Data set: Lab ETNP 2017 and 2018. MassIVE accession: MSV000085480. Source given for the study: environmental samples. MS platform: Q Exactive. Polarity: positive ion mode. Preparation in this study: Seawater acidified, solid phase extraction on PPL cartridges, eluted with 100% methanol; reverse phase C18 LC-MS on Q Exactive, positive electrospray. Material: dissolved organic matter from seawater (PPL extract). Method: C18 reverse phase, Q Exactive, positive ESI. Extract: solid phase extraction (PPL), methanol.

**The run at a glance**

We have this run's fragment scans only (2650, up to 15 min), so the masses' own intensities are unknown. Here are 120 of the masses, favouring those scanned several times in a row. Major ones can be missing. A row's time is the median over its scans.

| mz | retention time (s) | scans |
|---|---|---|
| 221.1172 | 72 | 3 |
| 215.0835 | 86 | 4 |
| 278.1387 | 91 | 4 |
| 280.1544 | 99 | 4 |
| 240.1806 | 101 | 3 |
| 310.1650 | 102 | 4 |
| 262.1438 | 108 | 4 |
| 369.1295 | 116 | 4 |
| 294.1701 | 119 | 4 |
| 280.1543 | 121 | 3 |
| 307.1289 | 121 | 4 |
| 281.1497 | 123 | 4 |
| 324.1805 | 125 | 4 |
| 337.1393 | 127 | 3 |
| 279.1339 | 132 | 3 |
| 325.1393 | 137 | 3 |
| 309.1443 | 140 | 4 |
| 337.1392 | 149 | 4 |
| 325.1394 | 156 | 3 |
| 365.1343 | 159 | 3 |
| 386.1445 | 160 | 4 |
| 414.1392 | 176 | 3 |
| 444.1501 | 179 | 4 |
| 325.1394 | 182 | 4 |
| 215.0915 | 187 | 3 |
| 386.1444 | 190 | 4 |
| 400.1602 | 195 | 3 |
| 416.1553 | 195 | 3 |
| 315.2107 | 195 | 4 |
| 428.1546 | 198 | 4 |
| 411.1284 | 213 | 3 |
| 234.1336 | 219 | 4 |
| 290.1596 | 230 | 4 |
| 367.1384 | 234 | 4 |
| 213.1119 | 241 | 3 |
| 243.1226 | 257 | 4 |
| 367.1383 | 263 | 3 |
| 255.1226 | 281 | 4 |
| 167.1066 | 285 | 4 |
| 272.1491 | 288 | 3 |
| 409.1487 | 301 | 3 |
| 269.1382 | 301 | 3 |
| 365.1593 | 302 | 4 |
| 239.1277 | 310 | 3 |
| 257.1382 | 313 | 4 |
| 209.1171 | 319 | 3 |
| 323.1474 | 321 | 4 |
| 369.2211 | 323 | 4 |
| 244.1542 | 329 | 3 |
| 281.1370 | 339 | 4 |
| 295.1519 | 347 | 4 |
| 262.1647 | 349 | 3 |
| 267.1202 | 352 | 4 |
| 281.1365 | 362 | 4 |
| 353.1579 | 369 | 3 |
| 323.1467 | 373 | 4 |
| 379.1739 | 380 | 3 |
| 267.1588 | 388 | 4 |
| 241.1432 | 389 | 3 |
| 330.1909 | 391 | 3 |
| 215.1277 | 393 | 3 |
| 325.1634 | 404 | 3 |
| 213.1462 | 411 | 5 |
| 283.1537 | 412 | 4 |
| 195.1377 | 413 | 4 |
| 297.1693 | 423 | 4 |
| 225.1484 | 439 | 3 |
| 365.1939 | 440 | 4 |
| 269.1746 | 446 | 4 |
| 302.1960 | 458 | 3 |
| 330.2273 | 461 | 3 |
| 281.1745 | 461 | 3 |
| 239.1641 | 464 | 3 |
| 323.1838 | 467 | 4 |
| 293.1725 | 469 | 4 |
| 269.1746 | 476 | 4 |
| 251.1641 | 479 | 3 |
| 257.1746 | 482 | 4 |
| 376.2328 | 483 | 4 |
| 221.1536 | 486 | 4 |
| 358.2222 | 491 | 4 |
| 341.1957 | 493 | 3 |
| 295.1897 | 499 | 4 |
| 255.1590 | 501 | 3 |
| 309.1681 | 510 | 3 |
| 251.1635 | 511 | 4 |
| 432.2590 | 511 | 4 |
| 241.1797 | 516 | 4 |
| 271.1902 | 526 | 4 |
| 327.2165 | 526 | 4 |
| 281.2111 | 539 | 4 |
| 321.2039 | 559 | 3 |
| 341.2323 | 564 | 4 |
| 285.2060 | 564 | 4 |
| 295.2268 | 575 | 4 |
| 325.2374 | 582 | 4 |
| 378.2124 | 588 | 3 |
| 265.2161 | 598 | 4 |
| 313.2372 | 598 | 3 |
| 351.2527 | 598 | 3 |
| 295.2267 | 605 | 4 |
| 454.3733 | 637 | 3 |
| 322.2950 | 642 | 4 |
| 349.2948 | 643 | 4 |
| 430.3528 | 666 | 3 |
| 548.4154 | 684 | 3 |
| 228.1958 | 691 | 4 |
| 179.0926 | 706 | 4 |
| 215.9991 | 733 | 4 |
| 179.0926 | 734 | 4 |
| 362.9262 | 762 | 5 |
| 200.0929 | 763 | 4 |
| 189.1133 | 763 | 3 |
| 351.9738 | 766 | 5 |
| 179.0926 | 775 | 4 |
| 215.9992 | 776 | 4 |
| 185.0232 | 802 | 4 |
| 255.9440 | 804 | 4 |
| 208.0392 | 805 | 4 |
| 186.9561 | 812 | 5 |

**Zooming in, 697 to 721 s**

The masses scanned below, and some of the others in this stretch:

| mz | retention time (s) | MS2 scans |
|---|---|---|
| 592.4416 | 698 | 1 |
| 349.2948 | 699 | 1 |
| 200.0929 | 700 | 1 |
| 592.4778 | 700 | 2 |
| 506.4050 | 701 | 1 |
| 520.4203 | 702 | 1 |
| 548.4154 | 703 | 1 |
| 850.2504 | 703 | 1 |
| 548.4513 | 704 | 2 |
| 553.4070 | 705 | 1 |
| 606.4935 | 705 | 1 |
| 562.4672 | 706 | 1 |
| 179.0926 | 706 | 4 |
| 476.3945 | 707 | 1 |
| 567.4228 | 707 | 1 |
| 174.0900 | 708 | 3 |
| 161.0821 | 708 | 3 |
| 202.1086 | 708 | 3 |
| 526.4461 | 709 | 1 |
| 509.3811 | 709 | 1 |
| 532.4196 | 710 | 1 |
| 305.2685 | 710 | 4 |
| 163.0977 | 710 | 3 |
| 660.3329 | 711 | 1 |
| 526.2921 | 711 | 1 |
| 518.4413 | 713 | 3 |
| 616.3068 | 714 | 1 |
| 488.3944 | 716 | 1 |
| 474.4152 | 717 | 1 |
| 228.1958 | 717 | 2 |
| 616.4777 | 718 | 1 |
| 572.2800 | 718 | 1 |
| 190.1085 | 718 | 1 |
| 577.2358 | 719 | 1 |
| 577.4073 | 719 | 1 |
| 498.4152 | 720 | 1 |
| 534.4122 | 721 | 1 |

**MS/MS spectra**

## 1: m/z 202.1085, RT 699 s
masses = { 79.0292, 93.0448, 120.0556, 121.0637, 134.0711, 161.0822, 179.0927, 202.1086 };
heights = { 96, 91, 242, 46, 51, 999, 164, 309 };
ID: The ion is C10H12N5+.
Peak formulas, by exact mass:
- 202.1086 = C10H12N5+ precursor
- 161.0822 = C8H9N4+
- 134.0711 = C7H8N3+
- 120.0556 = C6H6N3+
- 93.0448 = C5H5N2+
- 79.0292 = C4H3N2+

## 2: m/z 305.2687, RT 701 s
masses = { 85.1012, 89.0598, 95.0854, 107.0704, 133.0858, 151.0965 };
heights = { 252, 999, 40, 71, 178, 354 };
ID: Likely 2-[2-(2-undecoxyethoxy)ethoxy]ethanol, CCCCCCCCCCCOCCOCCOCCO or a close isomer (C17H36O4, [M+H]+). Likely class: Organooxygen compounds.
Peak formulas, by exact mass:
- 151.0965 = C6H15O4+
- 107.0704 = C4H11O3+
- 95.0854 = C7H11+
- 85.1012 = C6H13+

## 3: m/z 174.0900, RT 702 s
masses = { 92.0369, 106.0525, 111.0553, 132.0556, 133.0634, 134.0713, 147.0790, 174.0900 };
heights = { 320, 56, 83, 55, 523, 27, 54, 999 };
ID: Mass differences fit HCN to 147.0790. Fragments with one fitting formula: 134.0713 C7H8N3+, 132.0556 C7H6N3+. No formula scored well. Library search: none.

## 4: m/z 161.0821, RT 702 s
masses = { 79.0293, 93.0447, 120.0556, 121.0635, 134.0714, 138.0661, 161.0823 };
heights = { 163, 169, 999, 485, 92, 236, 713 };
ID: The ion is C8H9N4+.
Peak formulas, by exact mass:
- 161.0823 = C8H9N4+ precursor
- 134.0714 = C7H8N3+
- 121.0635 = C6H7N3+•
- 120.0556 = C6H6N3+
- 93.0447 = C5H5N2+
- 79.0293 = C4H3N2+

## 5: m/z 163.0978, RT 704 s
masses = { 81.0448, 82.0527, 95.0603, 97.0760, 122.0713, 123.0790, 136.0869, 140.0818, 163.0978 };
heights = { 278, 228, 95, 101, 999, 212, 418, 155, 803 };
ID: The ion is C8H11N4+.
Peak formulas, by exact mass:
- 163.0978 = C8H11N4+ precursor
- 136.0869 = C7H10N3+
- 122.0713 = C6H8N3+
- 97.0760 = C5H9N2+
- 95.0603 = C5H7N2+
- 81.0448 = C4H5N2+

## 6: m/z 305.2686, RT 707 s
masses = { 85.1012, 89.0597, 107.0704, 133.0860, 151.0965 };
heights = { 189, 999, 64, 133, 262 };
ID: Likely 2-[2-(2-undecoxyethoxy)ethoxy]ethanol, CCCCCCCCCCCOCCOCCOCCO or a close isomer (C17H36O4, [M+H]+). Likely class: Organooxygen compounds.
Peak formulas, by exact mass:
- 151.0965 = C6H15O4+
- 107.0704 = C4H11O3+
- 85.1012 = C6H13+

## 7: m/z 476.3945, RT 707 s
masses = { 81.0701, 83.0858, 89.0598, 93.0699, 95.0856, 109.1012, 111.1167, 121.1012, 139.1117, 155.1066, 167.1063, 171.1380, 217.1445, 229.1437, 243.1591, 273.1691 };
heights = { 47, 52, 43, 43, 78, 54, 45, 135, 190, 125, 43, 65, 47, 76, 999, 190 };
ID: Best ion formula, uncertain: C26H54NO6+. Another ion of the same compound would help confirm this.
Peak formulas, by exact mass:
- 243.1591 = C13H23O4+
- 229.1437 = C12H21O4+
- 171.1380 = C10H19O2+
- 167.1063 = C10H15O2+
- 155.1066 = C9H15O2+
- 139.1117 = C9H15O+
- 111.1167 = C8H15+
- 109.1012 = C8H13+
- 95.0856 = C7H11+
- 93.0699 = C7H9+
- 83.0858 = C6H11+
- 81.0701 = C6H9+

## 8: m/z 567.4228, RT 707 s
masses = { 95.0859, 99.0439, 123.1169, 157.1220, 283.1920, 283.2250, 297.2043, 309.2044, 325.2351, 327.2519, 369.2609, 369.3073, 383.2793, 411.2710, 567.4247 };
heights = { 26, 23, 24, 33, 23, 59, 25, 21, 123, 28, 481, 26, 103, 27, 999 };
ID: Likely formula C31H60O7 ([M+Na]+, ion C31H60NaO7+). Another ion of the same compound would help confirm this.
Peak formulas, by exact mass:
- 567.4247 = C31H60NaO7+ precursor
- 411.2710 = C21H40NaO6+
- 383.2793 = C22H39O5+
- 369.2609 = C19H38NaO5+
- 325.2351 = C17H34NaO4+
- 309.2044 = C16H30NaO4+
- 297.2043 = C15H30NaO4+
- 283.2250 = C15H32NaO3+
- 157.1220 = C9H17O2+
- 99.0439 = C5H7O2+
- 95.0859 = C7H11+

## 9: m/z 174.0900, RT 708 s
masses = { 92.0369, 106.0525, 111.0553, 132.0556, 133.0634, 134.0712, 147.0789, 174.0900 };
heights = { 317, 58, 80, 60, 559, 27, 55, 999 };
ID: Fragments with one fitting formula: 132.0556 C7H6N3+. No formula scored well. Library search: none.

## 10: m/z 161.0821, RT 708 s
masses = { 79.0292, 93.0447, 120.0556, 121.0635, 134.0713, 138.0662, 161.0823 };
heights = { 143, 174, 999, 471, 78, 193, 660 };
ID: The ion is C8H9N4+.
Peak formulas, by exact mass:
- 161.0823 = C8H9N4+ precursor
- 134.0713 = C7H8N3+
- 121.0635 = C6H7N3+•
- 120.0556 = C6H6N3+
- 93.0447 = C5H5N2+
- 79.0292 = C4H3N2+

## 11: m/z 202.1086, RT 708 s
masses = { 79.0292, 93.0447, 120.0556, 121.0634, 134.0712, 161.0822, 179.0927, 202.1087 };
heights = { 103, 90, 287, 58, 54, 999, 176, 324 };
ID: The ion is C10H12N5+.
Peak formulas, by exact mass:
- 202.1087 = C10H12N5+ precursor
- 161.0822 = C8H9N4+
- 134.0712 = C7H8N3+
- 120.0556 = C6H6N3+
- 93.0447 = C5H5N2+
- 79.0292 = C4H3N2+

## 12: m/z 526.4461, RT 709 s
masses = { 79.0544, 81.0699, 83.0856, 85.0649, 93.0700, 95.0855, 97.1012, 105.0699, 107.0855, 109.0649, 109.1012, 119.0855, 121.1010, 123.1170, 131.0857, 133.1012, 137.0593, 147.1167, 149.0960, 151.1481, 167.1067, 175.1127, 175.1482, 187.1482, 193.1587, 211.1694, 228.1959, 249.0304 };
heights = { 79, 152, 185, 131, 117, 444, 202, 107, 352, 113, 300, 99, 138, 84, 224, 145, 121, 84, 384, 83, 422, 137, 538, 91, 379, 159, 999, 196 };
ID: The ion is C31H60NO5+. Likely class: Carboxylic acids and derivatives. A better scan would help confirm this.
Peak formulas, by exact mass:
- 228.1959 = C13H26NO2+
- 211.1694 = C13H23O2+
- 193.1587 = C13H21O+
- 187.1482 = C14H19+
- 175.1482 = C13H19+
- 175.1127 = C12H15O+
- 167.1067 = C10H15O2+
- 151.1481 = C11H19+
- 149.0960 = C10H13O+
- 147.1167 = C11H15+
- 137.0593 = C8H9O2+
- 131.0857 = C10H11+
- 119.0855 = C9H11+
- 109.1012 = C8H13+
- 109.0649 = C7H9O+
- 107.0855 = C8H11+
- 105.0699 = C8H9+
- 97.1012 = C7H13+
- 95.0855 = C7H11+
- 93.0700 = C7H9+
- 85.0649 = C5H9O+
- 83.0856 = C6H11+
- 81.0699 = C6H9+
- 79.0544 = C6H7+

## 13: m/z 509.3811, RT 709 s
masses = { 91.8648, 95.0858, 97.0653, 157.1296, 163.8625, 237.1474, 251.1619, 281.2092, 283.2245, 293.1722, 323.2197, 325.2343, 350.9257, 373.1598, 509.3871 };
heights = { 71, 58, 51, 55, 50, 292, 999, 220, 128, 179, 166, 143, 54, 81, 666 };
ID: Fragments with one fitting formula: 97.0653 C6H9O+, 95.0858 C7H11+. Candidate ion formulas, none certain: C28H54NaO6+, score 0.23. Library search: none.

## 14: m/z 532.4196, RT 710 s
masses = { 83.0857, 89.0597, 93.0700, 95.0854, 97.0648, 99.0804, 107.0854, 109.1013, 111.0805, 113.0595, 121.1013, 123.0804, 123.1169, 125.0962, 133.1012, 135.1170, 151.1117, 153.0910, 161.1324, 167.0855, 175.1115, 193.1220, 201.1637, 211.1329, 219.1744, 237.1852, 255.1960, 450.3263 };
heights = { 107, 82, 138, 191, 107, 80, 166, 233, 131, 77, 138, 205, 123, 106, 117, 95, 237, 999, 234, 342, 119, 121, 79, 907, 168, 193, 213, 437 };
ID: Likely formula C29H54O7 ([M+NH4]+, ion C29H58NO7+).
Peak formulas, by exact mass:
- 255.1960 = C15H27O3+
- 237.1852 = C15H25O2+
- 219.1744 = C15H23O+
- 211.1329 = C12H19O3+
- 201.1637 = C15H21+
- 193.1220 = C12H17O2+
- 175.1115 = C12H15O+
- 167.0855 = C13H11+
- 161.1324 = C12H17+
- 153.0910 = C9H13O2+
- 151.1117 = C10H15O+
- 135.1170 = C10H15+
- 125.0962 = C8H13O+
- 113.0595 = C6H9O2+
- 111.0805 = C7H11O+
- 109.1013 = C8H13+
- 107.0854 = C8H11+
- 99.0804 = C6H11O+
- 97.0648 = C6H9O+
- 95.0854 = C7H11+
- 93.0700 = C7H9+
- 83.0857 = C6H11+

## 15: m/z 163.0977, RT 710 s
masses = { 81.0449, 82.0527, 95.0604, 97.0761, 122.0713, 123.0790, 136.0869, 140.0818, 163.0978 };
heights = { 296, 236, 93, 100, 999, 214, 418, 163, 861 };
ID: The ion is C8H11N4+.
Peak formulas, by exact mass:
- 163.0978 = C8H11N4+ precursor
- 136.0869 = C7H10N3+
- 122.0713 = C6H8N3+
- 97.0761 = C5H9N2+
- 95.0604 = C5H7N2+
- 81.0449 = C4H5N2+

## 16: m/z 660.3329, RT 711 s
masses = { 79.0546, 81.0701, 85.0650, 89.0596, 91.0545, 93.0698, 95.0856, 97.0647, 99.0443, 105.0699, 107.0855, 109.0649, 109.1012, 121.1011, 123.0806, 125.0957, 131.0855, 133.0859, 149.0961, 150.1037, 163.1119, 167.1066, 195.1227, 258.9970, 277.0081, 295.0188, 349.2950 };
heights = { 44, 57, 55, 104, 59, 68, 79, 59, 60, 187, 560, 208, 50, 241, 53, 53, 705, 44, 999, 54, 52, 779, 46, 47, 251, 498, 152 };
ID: Fragments with one fitting formula: 167.1066 C10H15O2+, 163.1119 C11H15O+, 149.0961 C10H13O+, 131.0855 C10H11+, 125.0957 C8H13O+, 109.1012 C8H13+, 109.0649 C7H9O+, 107.0855 C8H11+, 105.0699 C8H9+, 99.0443 C5H7O2+, 97.0647 C6H9O+, 95.0856 C7H11+, 93.0698 C7H9+, 91.0545 C7H7+, 89.0596 C4H9O2+, 85.0650 C5H9O+, 81.0701 C6H9+. No formula scored well. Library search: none.

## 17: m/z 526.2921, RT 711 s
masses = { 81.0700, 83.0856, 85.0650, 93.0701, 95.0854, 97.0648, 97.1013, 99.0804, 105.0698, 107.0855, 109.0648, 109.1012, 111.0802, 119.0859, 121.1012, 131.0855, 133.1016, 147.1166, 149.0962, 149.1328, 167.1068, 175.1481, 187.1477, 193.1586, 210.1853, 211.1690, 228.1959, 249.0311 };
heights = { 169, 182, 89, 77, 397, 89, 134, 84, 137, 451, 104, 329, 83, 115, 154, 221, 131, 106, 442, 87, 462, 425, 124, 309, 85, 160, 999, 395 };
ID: Candidate ion formulas, none certain: C27H45NO7P+, score 0.54. Top candidate: [M+H]+ of C27H44NO7P. Under C27H45NO7P+: assigned ions: 249.0311 C12H10O4P+, 228.1959 C13H26NO2+, 211.1690 C13H23O2+, 210.1853 C13H24NO+, 193.1586 C13H21O+, 187.1477 C14H19+, 175.1481 C13H19+, 167.1068 C10H15O2+, 149.1328 C11H17+, 149.0962 C10H13O+, 147.1166 C11H15+, 131.0855 C10H11+, 119.0859 C9H11+, 111.0802 C7H11O+, 109.1012 C8H13+, 109.0648 C7H9O+, 107.0855 C8H11+, 105.0698 C8H9+, 99.0804 C6H11O+, 97.1013 C7H13+, 97.0648 C6H9O+, 95.0854 C7H11+, 93.0701 C7H9+, 85.0650 C5H9O+, 83.0856 C6H11+, 81.0700 C6H9+. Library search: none.

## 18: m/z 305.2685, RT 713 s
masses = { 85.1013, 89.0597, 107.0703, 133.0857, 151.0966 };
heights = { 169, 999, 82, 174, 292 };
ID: Likely 2-[2-(2-undecoxyethoxy)ethoxy]ethanol, CCCCCCCCCCCOCCOCCOCCO or a close isomer (C17H36O4, [M+H]+). Likely class: Organooxygen compounds.
Peak formulas, by exact mass:
- 151.0966 = C6H15O4+
- 107.0703 = C4H11O3+
- 85.1013 = C6H13+

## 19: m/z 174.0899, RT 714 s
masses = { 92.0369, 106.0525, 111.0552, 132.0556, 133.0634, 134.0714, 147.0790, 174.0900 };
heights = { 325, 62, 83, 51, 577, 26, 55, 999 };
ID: Fragments with one fitting formula: 132.0556 C7H6N3+. No formula scored well. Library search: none.

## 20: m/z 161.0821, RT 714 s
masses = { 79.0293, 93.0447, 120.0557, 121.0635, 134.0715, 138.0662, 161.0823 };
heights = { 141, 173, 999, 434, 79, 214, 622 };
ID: The ion is C8H9N4+.
Peak formulas, by exact mass:
- 161.0823 = C8H9N4+ precursor
- 134.0715 = C7H8N3+
- 121.0635 = C6H7N3+•
- 120.0557 = C6H6N3+
- 93.0447 = C5H5N2+
- 79.0293 = C4H3N2+

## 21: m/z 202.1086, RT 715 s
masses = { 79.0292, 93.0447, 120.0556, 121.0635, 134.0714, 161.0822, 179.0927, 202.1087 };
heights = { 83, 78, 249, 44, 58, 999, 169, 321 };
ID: The ion is C10H12N5+.
Peak formulas, by exact mass:
- 202.1087 = C10H12N5+ precursor
- 161.0822 = C8H9N4+
- 134.0714 = C7H8N3+
- 120.0556 = C6H6N3+
- 93.0447 = C5H5N2+
- 79.0292 = C4H3N2+

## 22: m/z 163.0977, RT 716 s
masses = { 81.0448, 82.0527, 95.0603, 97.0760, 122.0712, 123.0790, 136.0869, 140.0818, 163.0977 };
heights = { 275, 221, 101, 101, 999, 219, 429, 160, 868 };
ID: The ion is C8H11N4+.
Peak formulas, by exact mass:
- 163.0977 = C8H11N4+ precursor
- 136.0869 = C7H10N3+
- 122.0712 = C6H8N3+
- 97.0760 = C5H9N2+
- 95.0603 = C5H7N2+
- 81.0448 = C4H5N2+

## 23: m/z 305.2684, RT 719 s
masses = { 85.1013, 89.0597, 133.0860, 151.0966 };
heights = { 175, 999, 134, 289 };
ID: Likely 2-[2-(2-undecoxyethoxy)ethoxy]ethanol, CCCCCCCCCCCOCCOCCOCCO or a close isomer (C17H36O4, [M+H]+). Likely class: Organooxygen compounds.
Peak formulas, by exact mass:
- 151.0966 = C6H15O4+
- 85.1013 = C6H13+

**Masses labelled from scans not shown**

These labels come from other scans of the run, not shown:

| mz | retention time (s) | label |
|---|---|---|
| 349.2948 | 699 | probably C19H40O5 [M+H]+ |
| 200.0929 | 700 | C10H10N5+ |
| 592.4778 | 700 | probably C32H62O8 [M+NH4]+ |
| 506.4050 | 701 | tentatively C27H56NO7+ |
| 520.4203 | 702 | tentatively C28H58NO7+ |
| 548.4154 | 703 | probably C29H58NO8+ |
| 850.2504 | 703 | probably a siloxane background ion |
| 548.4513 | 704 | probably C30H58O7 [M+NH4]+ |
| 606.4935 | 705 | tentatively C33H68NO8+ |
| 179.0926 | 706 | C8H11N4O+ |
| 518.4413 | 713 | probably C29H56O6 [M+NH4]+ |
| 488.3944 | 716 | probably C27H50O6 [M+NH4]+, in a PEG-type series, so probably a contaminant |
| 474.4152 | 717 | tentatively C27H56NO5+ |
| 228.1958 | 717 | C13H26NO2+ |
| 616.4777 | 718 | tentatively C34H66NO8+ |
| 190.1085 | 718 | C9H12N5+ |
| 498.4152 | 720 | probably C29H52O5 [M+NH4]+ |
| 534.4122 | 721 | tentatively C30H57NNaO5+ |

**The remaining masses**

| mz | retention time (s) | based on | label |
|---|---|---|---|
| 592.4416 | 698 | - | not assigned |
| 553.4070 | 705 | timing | probably [M+Na]+ of the molecule that gives 548.4513 (C30H58O7) |
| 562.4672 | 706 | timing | probably [M+NH4]+ of the molecule that gives 567.4228 (C31H60O7) |
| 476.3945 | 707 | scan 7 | tentatively C26H54NO6+ |
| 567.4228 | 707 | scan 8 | probably C31H60O7 [M+Na]+ |
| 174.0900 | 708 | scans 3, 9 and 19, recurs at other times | not assigned (perhaps background, or a peak's tail) |
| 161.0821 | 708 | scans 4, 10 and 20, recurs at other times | C8H9N4+ (perhaps background, or a peak's tail) |
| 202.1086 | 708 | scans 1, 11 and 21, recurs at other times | C10H12N5+ (perhaps background, or a peak's tail) |
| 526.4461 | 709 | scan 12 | probably C31H60NO5+ |
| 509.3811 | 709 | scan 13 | not assigned |
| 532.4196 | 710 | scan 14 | probably C29H54O7 [M+NH4]+, in a PEG-type series, so probably a contaminant |
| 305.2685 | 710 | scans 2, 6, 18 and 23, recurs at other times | likely 2-[2-(2-undecoxyethoxy)ethoxy]ethanol or an isomer, C17H36O4 [M+H]+, usually a lab contaminant (perhaps background, or a peak's tail) |
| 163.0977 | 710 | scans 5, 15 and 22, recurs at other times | C8H11N4+ (perhaps background, or a peak's tail) |
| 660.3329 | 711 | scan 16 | not assigned |
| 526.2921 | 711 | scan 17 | not assigned |
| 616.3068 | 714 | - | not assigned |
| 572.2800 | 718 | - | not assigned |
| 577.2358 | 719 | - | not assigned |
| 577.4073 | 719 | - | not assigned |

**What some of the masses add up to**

- At 704 s, 2 masses probably come from one molecule, C30H58O7: 548.4513 [M+NH4]+ and 553.4070 [M+Na]+.
- At 707 s, 2 masses probably come from one molecule, C31H60O7: 567.4228 [M+Na]+ and 562.4672 [M+NH4]+.